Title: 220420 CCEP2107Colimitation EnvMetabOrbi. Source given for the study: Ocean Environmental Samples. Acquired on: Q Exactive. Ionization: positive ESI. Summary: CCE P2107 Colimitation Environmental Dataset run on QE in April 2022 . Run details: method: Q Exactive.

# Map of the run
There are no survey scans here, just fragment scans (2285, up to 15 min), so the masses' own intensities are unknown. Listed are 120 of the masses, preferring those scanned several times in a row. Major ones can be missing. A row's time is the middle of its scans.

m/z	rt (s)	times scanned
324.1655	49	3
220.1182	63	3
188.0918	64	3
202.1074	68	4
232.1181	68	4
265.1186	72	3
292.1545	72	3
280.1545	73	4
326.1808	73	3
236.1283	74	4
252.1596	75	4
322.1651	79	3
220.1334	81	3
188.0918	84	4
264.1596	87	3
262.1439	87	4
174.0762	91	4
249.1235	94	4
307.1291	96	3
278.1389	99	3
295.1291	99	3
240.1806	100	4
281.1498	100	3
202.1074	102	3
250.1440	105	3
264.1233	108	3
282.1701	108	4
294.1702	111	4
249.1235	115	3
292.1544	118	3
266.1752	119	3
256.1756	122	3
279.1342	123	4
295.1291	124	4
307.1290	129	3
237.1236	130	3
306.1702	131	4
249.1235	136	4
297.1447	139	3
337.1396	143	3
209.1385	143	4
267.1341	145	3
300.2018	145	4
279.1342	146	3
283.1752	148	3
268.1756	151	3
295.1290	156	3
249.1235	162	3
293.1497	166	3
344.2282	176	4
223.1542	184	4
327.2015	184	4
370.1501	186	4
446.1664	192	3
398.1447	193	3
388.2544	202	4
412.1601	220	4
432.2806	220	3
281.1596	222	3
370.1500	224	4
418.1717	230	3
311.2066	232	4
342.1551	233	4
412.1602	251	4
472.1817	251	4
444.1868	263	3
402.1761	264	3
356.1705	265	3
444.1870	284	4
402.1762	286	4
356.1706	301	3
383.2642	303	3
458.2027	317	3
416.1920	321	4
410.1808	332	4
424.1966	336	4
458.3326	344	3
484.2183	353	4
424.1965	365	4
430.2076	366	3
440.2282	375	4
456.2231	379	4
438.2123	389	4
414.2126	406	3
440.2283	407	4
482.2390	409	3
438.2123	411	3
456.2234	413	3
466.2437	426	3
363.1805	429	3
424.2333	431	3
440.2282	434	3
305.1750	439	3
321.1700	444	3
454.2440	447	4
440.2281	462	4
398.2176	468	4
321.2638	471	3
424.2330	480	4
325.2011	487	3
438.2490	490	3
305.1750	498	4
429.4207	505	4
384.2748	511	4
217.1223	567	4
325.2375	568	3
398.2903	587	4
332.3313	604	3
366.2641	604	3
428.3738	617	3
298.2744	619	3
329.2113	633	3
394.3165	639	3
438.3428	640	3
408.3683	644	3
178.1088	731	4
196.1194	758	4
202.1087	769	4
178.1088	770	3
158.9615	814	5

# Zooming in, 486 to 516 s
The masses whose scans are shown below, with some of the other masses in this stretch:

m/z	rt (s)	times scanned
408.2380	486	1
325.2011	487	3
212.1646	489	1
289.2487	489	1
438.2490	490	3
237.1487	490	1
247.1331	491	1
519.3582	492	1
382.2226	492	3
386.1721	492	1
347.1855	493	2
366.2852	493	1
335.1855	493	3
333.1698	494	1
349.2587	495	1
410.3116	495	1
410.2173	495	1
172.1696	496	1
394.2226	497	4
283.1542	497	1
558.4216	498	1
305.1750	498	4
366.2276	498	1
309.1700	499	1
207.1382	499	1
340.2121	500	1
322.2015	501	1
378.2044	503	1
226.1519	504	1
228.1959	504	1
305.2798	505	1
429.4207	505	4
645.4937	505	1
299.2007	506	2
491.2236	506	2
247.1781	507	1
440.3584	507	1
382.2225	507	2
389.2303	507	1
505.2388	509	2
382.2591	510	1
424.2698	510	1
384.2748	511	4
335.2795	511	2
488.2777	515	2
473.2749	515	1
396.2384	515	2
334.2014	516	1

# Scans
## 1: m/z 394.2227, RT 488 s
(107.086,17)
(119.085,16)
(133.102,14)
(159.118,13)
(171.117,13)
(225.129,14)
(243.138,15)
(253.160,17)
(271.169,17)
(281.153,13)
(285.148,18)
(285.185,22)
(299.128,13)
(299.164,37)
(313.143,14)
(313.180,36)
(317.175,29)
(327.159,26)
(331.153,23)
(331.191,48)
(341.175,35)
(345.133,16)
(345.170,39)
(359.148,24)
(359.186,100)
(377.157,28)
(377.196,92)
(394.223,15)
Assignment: C21H32NO6+; most likely C21H28O6 as [M+NH4]+. No structure assigned.
Assigned peaks:
107.086 C8H11+
119.085 C9H11+
133.102 C10H13+
159.118 C12H15+
171.117 C13H15+
243.138 C16H19O2+
253.160 C18H21O+
271.169 C18H23O2+
281.153 C19H21O2+
285.148 C18H21O3+
285.185 C19H25O2+
299.128 C18H19O4+
299.164 C19H23O3+
313.143 C19H21O4+
313.180 C20H25O3+
317.175 C19H25O4+ (loss of C2H7NO2)
327.159 C20H23O4+
331.153 C19H23O5+
331.191 C20H27O4+ (loss of CH5NO2)
341.175 C21H25O4+ (loss of 2 H2O + NH3)
345.170 C20H25O5+
359.186 C21H27O5+ (loss of H2O + NH3)
377.196 C21H29O6+ (loss of NH3)
394.223 precursor

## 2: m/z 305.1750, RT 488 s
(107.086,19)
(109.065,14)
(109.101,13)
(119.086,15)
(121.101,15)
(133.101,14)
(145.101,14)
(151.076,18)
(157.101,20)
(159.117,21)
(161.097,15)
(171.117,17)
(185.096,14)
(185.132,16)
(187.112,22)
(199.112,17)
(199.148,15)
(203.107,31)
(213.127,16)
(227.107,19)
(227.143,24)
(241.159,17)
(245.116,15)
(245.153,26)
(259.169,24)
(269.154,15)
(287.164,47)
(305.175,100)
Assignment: The ion is C18H25O4+.
Assigned peaks:
107.086 C8H11+
109.065 C7H9O+
109.101 C8H13+
119.086 C9H11+
121.101 C9H13+
133.101 C10H13+
145.101 C11H13+
151.076 C9H11O2+
157.101 C12H13+
159.117 C12H15+
161.097 C11H13O+
171.117 C13H15+
185.096 C13H13O+
185.132 C14H17+
187.112 C13H15O+
199.112 C14H15O+
199.148 C15H19+
203.107 C13H15O2+
213.127 C15H17O+ (loss of C3H8O3)
227.107 C15H15O2+
227.143 C16H19O+ (loss of C2H6O3)
241.159 C17H21O+ (loss of CH2O2 + H2O)
245.153 C16H21O2+ (loss of C2H4O2)
259.169 C17H23O2+ (loss of CH2O2)
269.154 C18H21O2+ (loss of 2 H2O)
287.164 C18H23O3+ (loss of H2O)
305.175 precursor

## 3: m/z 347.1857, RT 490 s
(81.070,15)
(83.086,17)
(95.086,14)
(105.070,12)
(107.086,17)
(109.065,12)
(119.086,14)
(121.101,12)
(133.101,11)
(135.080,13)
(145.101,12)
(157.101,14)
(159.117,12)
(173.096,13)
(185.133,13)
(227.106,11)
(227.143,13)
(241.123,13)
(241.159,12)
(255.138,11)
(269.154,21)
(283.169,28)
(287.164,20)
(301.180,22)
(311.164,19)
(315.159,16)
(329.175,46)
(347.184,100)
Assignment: The ion is C20H27O5+.
Assigned peaks:
81.070 C6H9+
83.086 C6H11+
95.086 C7H11+
105.070 C8H9+
107.086 C8H11+
109.065 C7H9O+
119.086 C9H11+
121.101 C9H13+
133.101 C10H13+
135.080 C9H11O+
145.101 C11H13+
157.101 C12H13+
159.117 C12H15+
173.096 C12H13O+
185.133 C14H17+
227.106 C15H15O2+
227.143 C16H19O+
241.123 C16H17O2+
241.159 C17H21O+
255.138 C17H19O2+ (loss of C3H8O3)
269.154 C18H21O2+ (loss of C2H6O3)
283.169 C19H23O2+ (loss of CH2O2 + H2O)
287.164 C18H23O3+ (loss of C2H4O2)
301.180 C19H25O3+ (loss of CH2O2)
311.164 C20H23O3+ (loss of 2 H2O)
315.159 C19H23O4+ (loss of CH4O)
329.175 C20H25O4+ (loss of H2O)
347.184 precursor

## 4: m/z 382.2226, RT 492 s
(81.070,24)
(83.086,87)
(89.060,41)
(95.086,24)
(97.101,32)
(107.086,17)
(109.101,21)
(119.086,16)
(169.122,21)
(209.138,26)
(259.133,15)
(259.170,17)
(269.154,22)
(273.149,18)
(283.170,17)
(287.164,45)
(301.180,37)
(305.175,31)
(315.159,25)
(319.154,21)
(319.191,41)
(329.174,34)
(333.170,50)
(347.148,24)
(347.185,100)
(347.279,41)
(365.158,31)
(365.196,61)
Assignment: C20H32NO6+; most likely C20H28O6 as [M+NH4]+. No structure assigned.
Assigned peaks:
81.070 C6H9+
83.086 C6H11+
89.060 C4H9O2+
95.086 C7H11+
97.101 C7H13+
107.086 C8H11+
109.101 C8H13+
119.086 C9H11+
169.122 C10H17O2+
209.138 C9H21O5+
259.170 C17H23O2+
269.154 C18H21O2+
273.149 C17H21O3+
283.170 C19H23O2+
287.164 C18H23O3+
301.180 C19H25O3+
305.175 C18H25O4+ (loss of C2H7NO2)
315.159 C19H23O4+
319.154 C18H23O5+
319.191 C19H27O4+ (loss of CH5NO2)
329.174 C20H25O4+ (loss of 2 H2O + NH3)
333.170 C19H25O5+
347.185 C20H27O5+ (loss of H2O + NH3)
365.196 C20H29O6+ (loss of NH3)

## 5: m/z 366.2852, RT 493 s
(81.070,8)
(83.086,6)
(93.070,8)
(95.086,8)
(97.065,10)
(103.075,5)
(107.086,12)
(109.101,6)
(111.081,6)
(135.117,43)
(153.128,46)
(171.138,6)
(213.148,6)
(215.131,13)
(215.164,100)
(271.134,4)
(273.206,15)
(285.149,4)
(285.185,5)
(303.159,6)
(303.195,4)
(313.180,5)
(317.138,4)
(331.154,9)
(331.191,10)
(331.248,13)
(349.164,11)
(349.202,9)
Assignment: The ion is C18H40NO6+. A better scan would help confirm this. Much of the strong signal is not assigned to this ion.

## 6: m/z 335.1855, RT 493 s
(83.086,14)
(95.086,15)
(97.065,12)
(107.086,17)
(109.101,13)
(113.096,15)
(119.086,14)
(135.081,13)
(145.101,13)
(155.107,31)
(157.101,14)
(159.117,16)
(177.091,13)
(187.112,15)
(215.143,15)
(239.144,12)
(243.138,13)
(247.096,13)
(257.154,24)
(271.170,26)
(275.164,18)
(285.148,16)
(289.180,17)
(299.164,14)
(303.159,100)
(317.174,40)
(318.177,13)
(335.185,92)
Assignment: The ion is C19H27O5+.
Assigned peaks:
83.086 C6H11+
95.086 C7H11+
97.065 C6H9O+
107.086 C8H11+
109.101 C8H13+
113.096 C7H13O+
119.086 C9H11+
135.081 C9H11O+
145.101 C11H13+
155.107 C9H15O2+
157.101 C12H13+
159.117 C12H15+
177.091 C11H13O2+
187.112 C13H15O+
215.143 C15H19O+
239.144 C17H19O+
243.138 C16H19O2+ (loss of C3H8O3)
247.096 C14H15O4+ (loss of C5H12O)
257.154 C17H21O2+ (loss of C2H6O3)
271.170 C18H23O2+ (loss of CH2O2 + H2O)
275.164 C17H23O3+ (loss of C2H4O2)
285.148 C18H21O3+
289.180 C18H25O3+ (loss of CH2O2)
299.164 C19H23O3+ (loss of 2 H2O)
303.159 C18H23O4+ (loss of CH4O)
317.174 C19H25O4+ (loss of H2O)
335.185 precursor

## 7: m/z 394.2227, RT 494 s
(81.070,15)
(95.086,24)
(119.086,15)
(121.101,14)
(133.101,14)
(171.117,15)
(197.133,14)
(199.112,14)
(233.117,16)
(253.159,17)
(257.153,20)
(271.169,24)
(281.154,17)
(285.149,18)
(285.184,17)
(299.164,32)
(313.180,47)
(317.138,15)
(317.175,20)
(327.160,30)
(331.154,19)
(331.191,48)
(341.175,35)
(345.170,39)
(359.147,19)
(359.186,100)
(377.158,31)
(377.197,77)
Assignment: C21H32NO6+; most likely C21H28O6 as [M+NH4]+. No structure assigned.
Assigned peaks:
81.070 C6H9+
95.086 C7H11+
119.086 C9H11+
121.101 C9H13+
133.101 C10H13+
171.117 C13H15+
197.133 C15H17+
199.112 C14H15O+
233.117 C14H17O3+
253.159 C18H21O+
257.153 C17H21O2+
271.169 C18H23O2+
281.154 C19H21O2+
285.149 C18H21O3+
285.184 C19H25O2+
299.164 C19H23O3+
313.180 C20H25O3+
317.138 C18H21O5+
317.175 C19H25O4+ (loss of C2H7NO2)
327.160 C20H23O4+
331.154 C19H23O5+
331.191 C20H27O4+ (loss of CH5NO2)
341.175 C21H25O4+ (loss of 2 H2O + NH3)
345.170 C20H25O5+
359.186 C21H27O5+ (loss of H2O + NH3)
377.197 C21H29O6+ (loss of NH3)

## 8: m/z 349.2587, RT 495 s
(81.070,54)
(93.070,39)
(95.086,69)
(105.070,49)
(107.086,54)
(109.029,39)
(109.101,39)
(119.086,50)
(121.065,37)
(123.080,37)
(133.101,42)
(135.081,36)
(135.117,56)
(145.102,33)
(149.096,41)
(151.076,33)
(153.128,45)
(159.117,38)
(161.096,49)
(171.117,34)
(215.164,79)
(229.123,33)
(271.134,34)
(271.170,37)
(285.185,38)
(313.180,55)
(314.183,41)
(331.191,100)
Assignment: Tentative composition C18H37O6+.
Assigned peaks:
81.070 C6H9+
93.070 C7H9+
95.086 C7H11+
105.070 C8H9+
107.086 C8H11+
109.029 C6H5O2+
109.101 C8H13+
119.086 C9H11+
121.065 C8H9O+
123.080 C8H11O+
133.101 C10H13+
135.081 C9H11O+
135.117 C10H15+
145.102 C11H13+
149.096 C10H13O+
151.076 C9H11O2+
153.128 C10H17O+
159.117 C12H15+
161.096 C11H13O+
171.117 C13H15+
215.164 C12H23O3+

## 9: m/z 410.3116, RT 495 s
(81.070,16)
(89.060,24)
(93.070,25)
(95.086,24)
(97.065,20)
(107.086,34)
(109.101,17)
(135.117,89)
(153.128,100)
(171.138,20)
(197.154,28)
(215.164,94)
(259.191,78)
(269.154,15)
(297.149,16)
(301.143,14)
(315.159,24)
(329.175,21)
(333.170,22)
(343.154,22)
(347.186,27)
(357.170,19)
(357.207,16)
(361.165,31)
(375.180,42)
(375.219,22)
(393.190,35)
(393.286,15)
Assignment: Losses from the precursor: NH3 to 393.286. Low-mass fragments fit 171.138 C10H19O2+, 153.128 C10H17O+, 135.117 C10H15+, 109.101 C8H13+, 107.086 C8H11+, 97.065 C6H9O+, 95.086 C7H11+, 93.070 C7H9+, 89.060 C4H9O2+, 81.070 C6H9+. Often a marker: 89.060 (polyethylene glycol unit); isomers are possible. Tentative formulas, best first: C20H44NO7+, score 0.24. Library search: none.

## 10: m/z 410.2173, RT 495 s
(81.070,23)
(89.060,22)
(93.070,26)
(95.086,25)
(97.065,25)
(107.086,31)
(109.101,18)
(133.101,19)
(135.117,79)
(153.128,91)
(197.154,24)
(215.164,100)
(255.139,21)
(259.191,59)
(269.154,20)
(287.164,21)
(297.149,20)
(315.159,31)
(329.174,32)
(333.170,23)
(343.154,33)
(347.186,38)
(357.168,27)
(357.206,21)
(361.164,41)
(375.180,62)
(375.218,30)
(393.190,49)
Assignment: C21H32NO7+; most likely C21H28O7 as [M+NH4]+. No structure assigned.
Assigned peaks:
81.070 C6H9+
89.060 C4H9O2+
93.070 C7H9+
95.086 C7H11+
97.065 C6H9O+
107.086 C8H11+
109.101 C8H13+
133.101 C10H13+
135.117 C10H15+
153.128 C10H17O+
197.154 C12H21O2+
215.164 C12H23O3+
259.191 C14H27O4+
269.154 C18H21O2+
287.164 C18H23O3+
297.149 C19H21O3+
315.159 C19H23O4+
329.174 C20H25O4+
333.170 C19H25O5+ (loss of C2H7NO2)
343.154 C20H23O5+
347.186 C20H27O5+ (loss of CH5NO2)
361.164 C20H25O6+
375.180 C21H27O6+ (loss of H2O + NH3)
393.190 C21H29O7+ (loss of NH3)

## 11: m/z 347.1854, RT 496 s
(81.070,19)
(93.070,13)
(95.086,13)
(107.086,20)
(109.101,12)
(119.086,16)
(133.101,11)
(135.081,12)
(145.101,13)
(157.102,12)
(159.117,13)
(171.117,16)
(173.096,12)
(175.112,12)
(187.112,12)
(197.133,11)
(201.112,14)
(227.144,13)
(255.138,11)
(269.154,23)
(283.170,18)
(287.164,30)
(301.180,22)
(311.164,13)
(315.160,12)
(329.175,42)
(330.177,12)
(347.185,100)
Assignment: The ion is C20H27O5+.
Assigned peaks:
81.070 C6H9+
93.070 C7H9+
95.086 C7H11+
107.086 C8H11+
109.101 C8H13+
119.086 C9H11+
133.101 C10H13+
135.081 C9H11O+
145.101 C11H13+
157.102 C12H13+
159.117 C12H15+
171.117 C13H15+
173.096 C12H13O+
175.112 C12H15O+
187.112 C13H15O+
197.133 C15H17+
201.112 C10H17O4+
227.144 C16H19O+
255.138 C17H19O2+ (loss of C3H8O3)
269.154 C18H21O2+ (loss of C2H6O3)
283.170 C19H23O2+ (loss of CH2O2 + H2O)
287.164 C18H23O3+ (loss of C2H4O2)
301.180 C19H25O3+ (loss of CH2O2)
311.164 C20H23O3+ (loss of 2 H2O)
315.160 C19H23O4+ (loss of CH4O)
329.175 C20H25O4+ (loss of H2O)
347.185 precursor

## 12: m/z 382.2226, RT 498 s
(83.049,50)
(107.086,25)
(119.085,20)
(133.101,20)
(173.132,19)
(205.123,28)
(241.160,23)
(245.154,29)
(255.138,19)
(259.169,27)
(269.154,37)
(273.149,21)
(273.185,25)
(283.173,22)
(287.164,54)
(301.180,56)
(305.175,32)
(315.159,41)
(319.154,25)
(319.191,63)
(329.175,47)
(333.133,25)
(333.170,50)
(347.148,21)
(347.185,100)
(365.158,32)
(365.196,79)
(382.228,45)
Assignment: C20H32NO6+; most likely C20H28O6 as [M+NH4]+. No structure assigned.
Assigned peaks:
83.049 C5H7O+
107.086 C8H11+
119.085 C9H11+
133.101 C10H13+
173.132 C13H17+
205.123 C13H17O2+
241.160 C17H21O+
245.154 C16H21O2+
255.138 C17H19O2+
259.169 C17H23O2+
269.154 C18H21O2+
273.149 C17H21O3+
273.185 C18H25O2+
287.164 C18H23O3+
301.180 C19H25O3+
305.175 C18H25O4+ (loss of C2H7NO2)
315.159 C19H23O4+
319.154 C18H23O5+
319.191 C19H27O4+ (loss of CH5NO2)
329.175 C20H25O4+ (loss of 2 H2O + NH3)
333.170 C19H25O5+
347.185 C20H27O5+ (loss of H2O + NH3)
365.196 C20H29O6+ (loss of NH3)

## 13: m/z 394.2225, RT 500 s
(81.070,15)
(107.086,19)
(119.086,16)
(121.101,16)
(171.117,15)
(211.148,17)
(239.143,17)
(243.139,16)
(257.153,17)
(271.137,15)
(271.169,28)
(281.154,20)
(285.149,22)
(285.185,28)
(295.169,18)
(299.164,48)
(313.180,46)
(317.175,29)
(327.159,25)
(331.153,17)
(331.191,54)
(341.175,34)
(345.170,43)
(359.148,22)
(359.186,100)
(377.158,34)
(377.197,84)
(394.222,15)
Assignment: C21H32NO6+; most likely C21H28O6 as [M+NH4]+. No structure assigned.
Assigned peaks:
81.070 C6H9+
107.086 C8H11+
119.086 C9H11+
121.101 C9H13+
171.117 C13H15+
211.148 C16H19+
243.139 C16H19O2+
257.153 C17H21O2+
271.169 C18H23O2+
281.154 C19H21O2+
285.149 C18H21O3+
285.185 C19H25O2+
295.169 C20H23O2+
299.164 C19H23O3+
313.180 C20H25O3+
317.175 C19H25O4+ (loss of C2H7NO2)
327.159 C20H23O4+
331.153 C19H23O5+
331.191 C20H27O4+ (loss of CH5NO2)
341.175 C21H25O4+ (loss of 2 H2O + NH3)
345.170 C20H25O5+
359.186 C21H27O5+ (loss of H2O + NH3)
377.197 C21H29O6+ (loss of NH3)
394.222 precursor

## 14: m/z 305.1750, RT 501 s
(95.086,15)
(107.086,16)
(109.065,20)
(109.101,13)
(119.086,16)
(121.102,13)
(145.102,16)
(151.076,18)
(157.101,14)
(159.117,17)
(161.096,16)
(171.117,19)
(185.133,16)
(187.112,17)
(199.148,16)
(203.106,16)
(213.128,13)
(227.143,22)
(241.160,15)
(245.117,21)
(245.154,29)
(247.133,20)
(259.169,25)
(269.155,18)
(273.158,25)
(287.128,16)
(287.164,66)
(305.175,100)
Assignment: The ion is C18H25O4+.
Assigned peaks:
95.086 C7H11+
107.086 C8H11+
109.065 C7H9O+
109.101 C8H13+
119.086 C9H11+
121.102 C9H13+
145.102 C11H13+
151.076 C9H11O2+
157.101 C12H13+
159.117 C12H15+
161.096 C11H13O+
171.117 C13H15+
185.133 C14H17+
187.112 C13H15O+
199.148 C15H19+
203.106 C13H15O2+
213.128 C15H17O+ (loss of C3H8O3)
227.143 C16H19O+ (loss of C2H6O3)
241.160 C17H21O+ (loss of CH2O2 + H2O)
245.117 C15H17O3+ (loss of C3H8O)
245.154 C16H21O2+ (loss of C2H4O2)
247.133 C15H19O3+ (loss of C3H6O)
259.169 C17H23O2+ (loss of CH2O2)
269.155 C18H21O2+ (loss of 2 H2O)
287.164 C18H23O3+ (loss of H2O)
305.175 precursor

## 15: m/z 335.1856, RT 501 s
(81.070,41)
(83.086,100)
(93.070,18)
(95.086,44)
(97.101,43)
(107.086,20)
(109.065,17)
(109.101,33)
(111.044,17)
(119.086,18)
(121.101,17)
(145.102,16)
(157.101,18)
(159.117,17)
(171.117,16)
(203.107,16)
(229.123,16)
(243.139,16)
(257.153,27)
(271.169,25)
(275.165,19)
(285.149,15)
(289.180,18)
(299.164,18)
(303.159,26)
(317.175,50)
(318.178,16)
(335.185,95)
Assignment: The ion is C19H27O5+.
Assigned peaks:
81.070 C6H9+
83.086 C6H11+
93.070 C7H9+
95.086 C7H11+
97.101 C7H13+
107.086 C8H11+
109.065 C7H9O+
109.101 C8H13+
111.044 C6H7O2+
119.086 C9H11+
121.101 C9H13+
145.102 C11H13+
157.101 C12H13+
159.117 C12H15+
171.117 C13H15+
203.107 C13H15O2+
229.123 C15H17O2+
243.139 C16H19O2+ (loss of C3H8O3)
257.153 C17H21O2+ (loss of C2H6O3)
271.169 C18H23O2+ (loss of CH2O2 + H2O)
275.165 C17H23O3+ (loss of C2H4O2)
285.149 C18H21O3+
289.180 C18H25O3+ (loss of CH2O2)
299.164 C19H23O3+ (loss of 2 H2O)
303.159 C18H23O4+ (loss of CH4O)
317.175 C19H25O4+ (loss of H2O)
335.185 precursor

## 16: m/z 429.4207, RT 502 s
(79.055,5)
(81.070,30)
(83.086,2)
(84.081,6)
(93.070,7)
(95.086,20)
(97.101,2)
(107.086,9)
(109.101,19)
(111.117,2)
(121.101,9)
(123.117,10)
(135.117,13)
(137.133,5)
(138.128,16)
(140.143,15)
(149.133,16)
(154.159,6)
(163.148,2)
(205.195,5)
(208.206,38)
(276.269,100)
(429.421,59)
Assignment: [M+H]+ of C29H52N2; a weak lead is CC(C)=CCNCCCCN(CC=C(C)C)CC1C(C)=CCC2C(C)(C)CCCC12C or something close to it.
Candidates for C29H52N2 [M+H]+, with the chance of each:
CC(C)=CCNCCCCN(CC=C(C)C)CC1C(C)=CCC2C(C)(C)CCCC12C 0.19
CC(C)=CCCC(C)=CCCC(C)=CCNCCCCNCC=C(C)CCC=C(C)C (in silico) 0.10
not listed 0.71
Assigned peaks:
79.055 C6H7+
81.070 C6H9+
84.081 C5H10N+
93.070 C7H9+
95.086 C7H11+
107.086 C8H11+
109.101 C8H13+
121.101 C9H13+
123.117 C9H15+
135.117 C10H15+
137.133 C10H17+
138.128 C9H16N+
140.143 C9H18N+
149.133 C11H17+
154.159 C10H20N+
205.195 C15H25+
208.206 C14H26N+
276.269 C19H34N+
429.421 precursor

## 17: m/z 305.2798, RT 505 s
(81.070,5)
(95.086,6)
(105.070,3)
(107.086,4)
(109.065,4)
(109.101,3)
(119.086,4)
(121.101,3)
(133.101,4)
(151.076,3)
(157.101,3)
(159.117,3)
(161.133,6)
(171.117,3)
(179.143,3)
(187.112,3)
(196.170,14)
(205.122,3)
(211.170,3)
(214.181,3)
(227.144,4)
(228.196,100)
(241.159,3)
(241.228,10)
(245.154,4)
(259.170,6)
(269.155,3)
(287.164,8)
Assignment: Low-mass fragments fit 95.086 C7H11+, 81.070 C6H9+. Tentative formulas, best first: C16H37N2O3+, score 0.17. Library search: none.

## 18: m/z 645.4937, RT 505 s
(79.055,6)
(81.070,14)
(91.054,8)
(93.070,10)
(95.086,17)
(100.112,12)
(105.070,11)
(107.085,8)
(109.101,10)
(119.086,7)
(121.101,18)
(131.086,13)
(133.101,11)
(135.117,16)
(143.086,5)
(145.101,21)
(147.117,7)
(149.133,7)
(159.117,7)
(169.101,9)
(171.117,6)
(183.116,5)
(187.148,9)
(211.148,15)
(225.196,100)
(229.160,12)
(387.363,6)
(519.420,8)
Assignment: Low-mass fragments fit 171.117 C13H15+, 169.101 C13H13+, 159.117 C12H15+, 149.133 C11H17+, 147.117 C11H15+, 145.101 C11H13+, 143.086 C11H11+, 135.117 C10H15+, 133.101 C10H13+, 131.086 C10H11+, 121.101 C9H13+, 119.086 C9H11+, 109.101 C8H13+, 107.085 C8H11+, 105.070 C8H9+, 100.112 C6H14N+, 95.086 C7H11+, 93.070 C7H9+, 91.054 C7H7+, 81.070 C6H9+, 79.055 C6H7+. Formula: undetermined. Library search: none.

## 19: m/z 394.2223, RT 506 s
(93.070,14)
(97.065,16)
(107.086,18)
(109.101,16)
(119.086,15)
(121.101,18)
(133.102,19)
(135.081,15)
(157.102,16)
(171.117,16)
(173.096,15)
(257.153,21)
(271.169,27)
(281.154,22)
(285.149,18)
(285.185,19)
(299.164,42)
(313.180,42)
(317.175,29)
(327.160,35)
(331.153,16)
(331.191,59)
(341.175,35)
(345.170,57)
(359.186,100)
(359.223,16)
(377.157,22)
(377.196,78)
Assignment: C21H32NO6+; most likely C21H28O6 as [M+NH4]+. No structure assigned.
Assigned peaks:
93.070 C7H9+
97.065 C6H9O+
107.086 C8H11+
109.101 C8H13+
119.086 C9H11+
121.101 C9H13+
133.102 C10H13+
135.081 C9H11O+
157.102 C12H13+
171.117 C13H15+
173.096 C12H13O+
257.153 C17H21O2+
271.169 C18H23O2+
281.154 C19H21O2+
285.149 C18H21O3+
285.185 C19H25O2+
299.164 C19H23O3+
313.180 C20H25O3+
317.175 C19H25O4+ (loss of C2H7NO2)
327.160 C20H23O4+
331.153 C19H23O5+
331.191 C20H27O4+ (loss of CH5NO2)
341.175 C21H25O4+ (loss of 2 H2O + NH3)
345.170 C20H25O5+
359.186 C21H27O5+ (loss of H2O + NH3)
377.196 C21H29O6+ (loss of NH3)

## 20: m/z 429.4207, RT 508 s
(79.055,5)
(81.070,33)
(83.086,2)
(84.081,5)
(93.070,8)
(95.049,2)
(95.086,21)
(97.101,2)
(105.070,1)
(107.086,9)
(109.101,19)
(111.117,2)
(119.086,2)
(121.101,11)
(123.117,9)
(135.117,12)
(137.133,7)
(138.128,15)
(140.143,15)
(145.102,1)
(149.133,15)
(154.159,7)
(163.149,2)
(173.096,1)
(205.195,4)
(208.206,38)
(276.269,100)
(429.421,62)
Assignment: [M+H]+ of C29H52N2; a weak lead is CC(C)=CCNCCCCN(CC=C(C)C)CC1C(C)=CCC2C(C)(C)CCCC12C or something close to it.
Candidates for C29H52N2 [M+H]+, with the chance of each:
CC(C)=CCNCCCCN(CC=C(C)C)CC1C(C)=CCC2C(C)(C)CCCC12C 0.19
CC(C)=CCCC(C)=CCCC(C)=CCNCCCCNCC=C(C)CCC=C(C)C (in silico) 0.10
not listed 0.71
Assigned peaks:
79.055 C6H7+
81.070 C6H9+
84.081 C5H10N+
93.070 C7H9+
95.086 C7H11+
107.086 C8H11+
109.101 C8H13+
121.101 C9H13+
123.117 C9H15+
135.117 C10H15+
137.133 C10H17+
138.128 C9H16N+
140.143 C9H18N+
149.133 C11H17+
154.159 C10H20N+
208.206 C14H26N+
276.269 C19H34N+
429.421 precursor

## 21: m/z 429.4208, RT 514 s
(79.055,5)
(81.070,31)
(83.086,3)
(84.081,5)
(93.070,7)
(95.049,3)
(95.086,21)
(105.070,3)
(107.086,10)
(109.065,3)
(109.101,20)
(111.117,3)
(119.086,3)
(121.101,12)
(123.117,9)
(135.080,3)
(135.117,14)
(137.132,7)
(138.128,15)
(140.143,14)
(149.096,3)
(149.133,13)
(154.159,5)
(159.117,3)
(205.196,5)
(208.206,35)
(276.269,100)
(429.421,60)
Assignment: [M+H]+ of C29H52N2; a weak lead is CC(C)=CCNCCCCN(CC=C(C)C)CC1C(C)=CCC2C(C)(C)CCCC12C or something close to it.
Candidates for C29H52N2 [M+H]+, with the chance of each:
CC(C)=CCNCCCCN(CC=C(C)C)CC1C(C)=CCC2C(C)(C)CCCC12C 0.19
CC(C)=CCCC(C)=CCCC(C)=CCNCCCCNCC=C(C)CCC=C(C)C (in silico) 0.10
not listed 0.71
Assigned peaks:
79.055 C6H7+
81.070 C6H9+
84.081 C5H10N+
93.070 C7H9+
95.086 C7H11+
107.086 C8H11+
109.101 C8H13+
121.101 C9H13+
123.117 C9H15+
135.117 C10H15+
137.132 C10H17+
138.128 C9H16N+
140.143 C9H18N+
149.133 C11H17+
154.159 C10H20N+
205.196 C15H25+
208.206 C14H26N+
276.269 C19H34N+
429.421 precursor

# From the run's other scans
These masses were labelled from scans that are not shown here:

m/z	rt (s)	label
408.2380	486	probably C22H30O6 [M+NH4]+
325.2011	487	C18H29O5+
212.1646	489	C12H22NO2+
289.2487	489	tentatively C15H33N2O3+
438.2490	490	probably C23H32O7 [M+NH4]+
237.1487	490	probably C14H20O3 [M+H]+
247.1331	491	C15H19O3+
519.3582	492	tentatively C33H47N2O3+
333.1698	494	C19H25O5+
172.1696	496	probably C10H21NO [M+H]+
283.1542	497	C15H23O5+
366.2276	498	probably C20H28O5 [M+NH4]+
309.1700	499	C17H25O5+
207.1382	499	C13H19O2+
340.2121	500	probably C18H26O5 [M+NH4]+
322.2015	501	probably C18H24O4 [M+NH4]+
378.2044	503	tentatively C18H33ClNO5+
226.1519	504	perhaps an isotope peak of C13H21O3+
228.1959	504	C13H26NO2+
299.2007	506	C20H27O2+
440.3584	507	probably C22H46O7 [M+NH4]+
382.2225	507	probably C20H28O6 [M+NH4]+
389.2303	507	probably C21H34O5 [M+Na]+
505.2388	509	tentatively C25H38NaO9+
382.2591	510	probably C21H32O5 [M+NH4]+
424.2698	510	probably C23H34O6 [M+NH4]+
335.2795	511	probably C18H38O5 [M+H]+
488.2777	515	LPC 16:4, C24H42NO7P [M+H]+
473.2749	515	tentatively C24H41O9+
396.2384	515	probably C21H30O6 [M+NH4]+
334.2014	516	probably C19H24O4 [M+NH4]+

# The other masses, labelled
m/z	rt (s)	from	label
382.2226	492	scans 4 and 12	probably C20H28O6 [M+NH4]+
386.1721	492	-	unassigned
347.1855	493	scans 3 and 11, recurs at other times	C20H27O5+ (perhaps background, or a peak's tail)
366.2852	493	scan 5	probably C18H40NO6+ (the spectrum may be mixed)
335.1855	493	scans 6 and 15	C19H27O5+
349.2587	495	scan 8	tentatively C18H37O6+
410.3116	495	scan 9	unassigned
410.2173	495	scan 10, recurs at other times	probably C21H28O7 [M+NH4]+ (perhaps background, or a peak's tail)
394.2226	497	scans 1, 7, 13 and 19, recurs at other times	probably C21H28O6 [M+NH4]+ (perhaps background, or a peak's tail)
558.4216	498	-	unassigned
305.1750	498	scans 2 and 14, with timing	probably [M+H-H2O]+ of the molecule that gives 340.2121 (C18H26O5)
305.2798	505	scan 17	unassigned
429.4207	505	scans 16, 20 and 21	tentatively CC(C)=CCNCCCCN(CC=C(C)C)CC1C(C)=CCC2C(C)(C)CCCC12C or an isomer, C29H52N2 [M+H]+
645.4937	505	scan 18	unassigned
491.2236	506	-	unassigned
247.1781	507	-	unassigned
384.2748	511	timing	probably [M+NH4]+ of the molecule that gives 389.2303 (C21H34O5)

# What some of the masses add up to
- At 500 s, 2 masses probably come from one molecule, C18H26O5: 340.2121 [M+NH4]+ and 305.1750 [M+H-H2O]+.
- At 507 s, 2 masses probably come from one molecule, C21H34O5: 389.2303 [M+Na]+ and 384.2748 [M+NH4]+.